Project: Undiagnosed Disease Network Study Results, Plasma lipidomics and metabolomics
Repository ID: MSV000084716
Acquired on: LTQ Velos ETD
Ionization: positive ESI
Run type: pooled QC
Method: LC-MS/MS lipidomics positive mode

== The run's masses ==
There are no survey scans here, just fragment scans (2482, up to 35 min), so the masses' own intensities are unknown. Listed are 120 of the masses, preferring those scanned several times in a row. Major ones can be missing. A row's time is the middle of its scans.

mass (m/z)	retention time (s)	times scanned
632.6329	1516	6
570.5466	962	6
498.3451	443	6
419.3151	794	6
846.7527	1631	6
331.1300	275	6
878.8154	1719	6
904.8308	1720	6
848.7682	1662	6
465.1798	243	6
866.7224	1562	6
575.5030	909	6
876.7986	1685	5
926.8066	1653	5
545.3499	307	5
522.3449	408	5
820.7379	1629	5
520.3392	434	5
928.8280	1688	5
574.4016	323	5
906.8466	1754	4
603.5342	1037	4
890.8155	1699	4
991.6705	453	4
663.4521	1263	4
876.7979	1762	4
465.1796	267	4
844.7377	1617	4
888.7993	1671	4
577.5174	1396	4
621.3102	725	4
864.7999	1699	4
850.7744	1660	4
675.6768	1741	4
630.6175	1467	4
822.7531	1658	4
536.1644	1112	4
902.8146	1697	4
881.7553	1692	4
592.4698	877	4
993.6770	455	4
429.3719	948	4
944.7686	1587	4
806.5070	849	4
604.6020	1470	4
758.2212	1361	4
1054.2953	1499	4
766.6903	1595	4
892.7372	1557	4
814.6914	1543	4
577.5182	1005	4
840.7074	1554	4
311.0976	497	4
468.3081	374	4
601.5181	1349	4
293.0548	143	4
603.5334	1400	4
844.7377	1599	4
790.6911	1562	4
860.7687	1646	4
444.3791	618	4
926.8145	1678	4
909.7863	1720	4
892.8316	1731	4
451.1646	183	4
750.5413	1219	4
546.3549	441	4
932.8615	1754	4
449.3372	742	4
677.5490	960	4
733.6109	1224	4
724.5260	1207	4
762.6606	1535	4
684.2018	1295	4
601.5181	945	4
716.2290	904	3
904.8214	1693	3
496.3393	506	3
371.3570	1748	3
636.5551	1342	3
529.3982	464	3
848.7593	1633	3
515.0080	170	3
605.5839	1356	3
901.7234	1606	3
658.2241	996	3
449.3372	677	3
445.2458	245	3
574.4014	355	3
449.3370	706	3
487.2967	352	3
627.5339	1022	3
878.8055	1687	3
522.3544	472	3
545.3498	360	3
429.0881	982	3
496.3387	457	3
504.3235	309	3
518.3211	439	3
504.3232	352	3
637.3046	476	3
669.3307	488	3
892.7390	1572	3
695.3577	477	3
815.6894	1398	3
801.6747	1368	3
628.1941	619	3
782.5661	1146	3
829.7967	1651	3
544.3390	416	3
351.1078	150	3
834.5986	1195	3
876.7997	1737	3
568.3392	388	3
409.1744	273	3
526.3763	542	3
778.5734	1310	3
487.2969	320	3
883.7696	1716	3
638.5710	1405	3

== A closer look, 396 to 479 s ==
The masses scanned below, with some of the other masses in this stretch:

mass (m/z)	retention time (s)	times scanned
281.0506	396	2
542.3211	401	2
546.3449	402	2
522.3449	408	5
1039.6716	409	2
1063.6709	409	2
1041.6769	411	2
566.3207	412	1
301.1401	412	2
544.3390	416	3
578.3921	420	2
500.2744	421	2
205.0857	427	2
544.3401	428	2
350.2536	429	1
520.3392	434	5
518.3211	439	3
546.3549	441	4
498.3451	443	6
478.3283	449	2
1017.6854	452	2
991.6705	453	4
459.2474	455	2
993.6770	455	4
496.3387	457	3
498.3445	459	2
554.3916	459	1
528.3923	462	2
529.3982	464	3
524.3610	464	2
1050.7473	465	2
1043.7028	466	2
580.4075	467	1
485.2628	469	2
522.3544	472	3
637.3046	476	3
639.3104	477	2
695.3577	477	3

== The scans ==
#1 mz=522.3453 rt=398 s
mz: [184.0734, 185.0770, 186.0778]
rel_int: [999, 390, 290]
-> Tentatively the lipid LPC 18:2 (C26H50NO7P, [M+H]+). What was isolated is the M+2 isotope of that ion.

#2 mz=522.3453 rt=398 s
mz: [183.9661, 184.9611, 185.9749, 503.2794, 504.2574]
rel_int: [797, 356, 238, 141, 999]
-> Best ion formula, uncertain: C26H51NO7P+. What was isolated is the M+2 isotope of that ion.

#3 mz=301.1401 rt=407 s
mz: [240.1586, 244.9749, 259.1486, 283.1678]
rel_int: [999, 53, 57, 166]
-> Best ion formula, uncertain: C16H22NaO4+. A better scan would help confirm this. Some main peaks are unassigned, so the spectrum may be mixed.

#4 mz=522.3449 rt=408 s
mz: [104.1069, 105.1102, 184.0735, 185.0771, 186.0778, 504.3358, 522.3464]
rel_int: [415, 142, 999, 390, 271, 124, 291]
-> Tentatively the lipid LPC 18:2 (C26H50NO7P, [M+H]+). What was isolated is the M+2 isotope of that ion.

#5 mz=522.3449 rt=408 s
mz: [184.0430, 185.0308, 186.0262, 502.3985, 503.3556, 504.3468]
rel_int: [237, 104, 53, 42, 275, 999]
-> Best ion formula, uncertain: C26H51NO7P+. What was isolated is the M+2 isotope of that ion.

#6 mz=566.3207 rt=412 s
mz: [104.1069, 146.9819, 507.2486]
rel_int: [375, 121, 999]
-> Likely the lipid LPC 20:4 (C28H50NO7P, [M+Na]+).
Peak formulas, by exact mass:
104.1069 C5H14NO+
146.9819 C2H5NaO4P+
507.2486 C25H41NaO7P+ (loss of C3H9N)

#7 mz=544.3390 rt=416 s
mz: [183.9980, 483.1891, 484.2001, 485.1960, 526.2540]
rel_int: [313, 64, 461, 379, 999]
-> Elutes with scan 6, and the two masses fit one molecule, C28H50NO7P, as [M+Na]+ there and [M+H]+ here. The ion is then C28H51NO7P+.

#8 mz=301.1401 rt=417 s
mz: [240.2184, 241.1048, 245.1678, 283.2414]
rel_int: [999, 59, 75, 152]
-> Best ion formula, uncertain: C16H22NaO4+. A better scan would help confirm this. Some main peaks are unassigned, so the spectrum may be mixed.

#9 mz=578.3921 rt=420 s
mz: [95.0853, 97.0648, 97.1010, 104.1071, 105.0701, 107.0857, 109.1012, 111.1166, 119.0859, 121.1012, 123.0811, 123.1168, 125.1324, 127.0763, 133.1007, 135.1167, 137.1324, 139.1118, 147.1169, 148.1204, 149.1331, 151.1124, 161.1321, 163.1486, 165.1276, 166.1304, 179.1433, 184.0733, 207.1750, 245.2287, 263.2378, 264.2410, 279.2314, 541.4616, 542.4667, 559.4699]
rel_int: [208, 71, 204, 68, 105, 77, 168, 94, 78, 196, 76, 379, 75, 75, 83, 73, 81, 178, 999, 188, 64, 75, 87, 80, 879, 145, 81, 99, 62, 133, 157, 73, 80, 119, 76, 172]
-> By mass alone: 165.1276 C11H17O+, 163.1486 C12H19+, 161.1321 C12H17+, 147.1169 C11H15+, 139.1118 C9H15O+, 137.1324 C10H17+, 135.1167 C10H15+, 133.1007 C10H13+, 125.1324 C9H17+, 123.1168 C9H15+, 121.1012 C9H13+, 119.0859 C9H11+, 111.1166 C8H15+, 109.1012 C8H13+, 107.0857 C8H11+, 105.0701 C8H9+, 104.1071 C5H14NO+, 97.1010 C7H13+, 97.0648 C6H9O+, 95.0853 C7H11+.

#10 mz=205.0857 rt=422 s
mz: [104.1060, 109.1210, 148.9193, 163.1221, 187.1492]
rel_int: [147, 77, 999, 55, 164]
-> Best ion formula, uncertain: C12H13O3+. A better scan would help confirm this. Some main peaks are unassigned, so the spectrum may be mixed.

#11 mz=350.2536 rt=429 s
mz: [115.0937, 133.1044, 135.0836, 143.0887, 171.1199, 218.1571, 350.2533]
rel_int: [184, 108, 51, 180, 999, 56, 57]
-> Ranked ion formulas (unconfirmed): C18H40NOS2+ 0.13.

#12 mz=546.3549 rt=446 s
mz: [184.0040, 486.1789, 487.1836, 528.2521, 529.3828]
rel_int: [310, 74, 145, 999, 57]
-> Ion formula C28H53NO7P+; adduct and structure open. A better scan would help confirm this. Some main peaks are unassigned, so the spectrum may be mixed.

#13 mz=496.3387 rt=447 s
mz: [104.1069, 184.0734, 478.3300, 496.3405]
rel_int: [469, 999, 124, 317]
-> Lipid: LPC 16:0 (C24H50NO7P, [M+H]+). The spectrum gives chain length, not branching or attachment site.
Peak formulas, by exact mass:
104.1069 C5H14NO+
184.0734 C5H15NO4P+
478.3300 C24H49NO6P+ (loss of H2O)
496.3405 precursor

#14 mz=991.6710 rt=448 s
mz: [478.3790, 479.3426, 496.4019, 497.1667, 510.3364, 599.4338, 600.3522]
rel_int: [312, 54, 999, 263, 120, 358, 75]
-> Appears at about the same time as scan 13, and the two masses fit one molecule, C24H50NO7P, as [M+H]+ there and [2M+H]+ here. So this ion is probably C48H101N2O14P2+.
Peak formulas, by exact mass:
510.3364 C35H44NO2+
600.3522 C27H55NO11P+

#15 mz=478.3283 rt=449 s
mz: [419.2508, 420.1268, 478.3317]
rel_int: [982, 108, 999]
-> Best ion formula, uncertain: C24H49NO6P+. A better scan would help confirm this. Some main peaks are unassigned, so the spectrum may be mixed.

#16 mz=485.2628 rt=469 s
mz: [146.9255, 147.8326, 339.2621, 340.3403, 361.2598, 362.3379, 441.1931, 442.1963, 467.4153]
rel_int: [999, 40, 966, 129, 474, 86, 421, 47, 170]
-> Ion formula C23H43NaO7P+; adduct and structure open. A better scan would help confirm this.

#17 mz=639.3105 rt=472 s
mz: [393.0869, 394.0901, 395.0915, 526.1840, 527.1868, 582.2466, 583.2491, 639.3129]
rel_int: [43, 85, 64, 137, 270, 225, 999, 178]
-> Precursor loses C4H8 to 583.2491. Ranked ion formulas (unconfirmed): C31H47N2O12+ 0.12.

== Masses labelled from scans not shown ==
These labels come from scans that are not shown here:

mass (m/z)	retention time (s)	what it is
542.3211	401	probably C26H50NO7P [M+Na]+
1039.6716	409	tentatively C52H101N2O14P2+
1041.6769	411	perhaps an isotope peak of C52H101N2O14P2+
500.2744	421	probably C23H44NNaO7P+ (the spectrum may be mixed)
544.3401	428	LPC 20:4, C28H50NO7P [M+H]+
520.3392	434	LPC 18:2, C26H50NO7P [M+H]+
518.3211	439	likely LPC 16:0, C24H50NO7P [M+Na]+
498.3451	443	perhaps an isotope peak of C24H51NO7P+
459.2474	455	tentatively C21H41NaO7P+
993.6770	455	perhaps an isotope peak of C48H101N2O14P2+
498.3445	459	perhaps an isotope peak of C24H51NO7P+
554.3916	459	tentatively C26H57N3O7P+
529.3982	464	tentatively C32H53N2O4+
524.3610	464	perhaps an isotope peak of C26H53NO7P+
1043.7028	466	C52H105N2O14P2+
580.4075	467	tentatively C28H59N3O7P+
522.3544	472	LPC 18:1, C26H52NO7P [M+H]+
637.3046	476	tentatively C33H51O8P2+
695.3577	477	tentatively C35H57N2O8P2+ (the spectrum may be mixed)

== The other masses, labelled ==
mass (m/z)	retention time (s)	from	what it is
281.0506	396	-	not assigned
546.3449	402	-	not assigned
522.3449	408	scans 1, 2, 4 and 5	perhaps an isotope peak of C26H51NO7P+
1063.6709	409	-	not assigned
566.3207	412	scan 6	likely LPC 20:4, C28H50NO7P [M+Na]+
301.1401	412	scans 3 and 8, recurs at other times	tentatively C16H22NaO4+ (the spectrum may be mixed) (perhaps background, or a peak's tail)
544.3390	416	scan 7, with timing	probably [M+H]+ of the molecule that gives 566.3207 (likely LPC 20:4)
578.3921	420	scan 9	not assigned
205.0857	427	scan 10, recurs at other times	tentatively C12H13O3+ (the spectrum may be mixed) (perhaps background, or a peak's tail)
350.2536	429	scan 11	not assigned
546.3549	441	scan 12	probably C28H53NO7P+ (the spectrum may be mixed)
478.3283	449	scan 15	tentatively C24H49NO6P+ (the spectrum may be mixed)
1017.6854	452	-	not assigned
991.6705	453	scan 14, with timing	probably [2M+H]+ of the molecule that gives 496.3387 (LPC 16:0)
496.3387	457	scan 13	LPC 16:0, C24H50NO7P [M+H]+
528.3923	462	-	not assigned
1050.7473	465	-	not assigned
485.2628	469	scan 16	probably C23H43NaO7P+
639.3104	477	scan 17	not assigned

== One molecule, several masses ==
- At 412 s, 2 masses probably come from one molecule, likely LPC 20:4 (C28H50NO7P): 566.3207 [M+Na]+ and 544.3390 [M+H]+.
- At 457 s, 2 masses probably come from one molecule, LPC 16:0 (C24H50NO7P): 496.3387 [M+H]+ and 991.6705 [2M+H]+.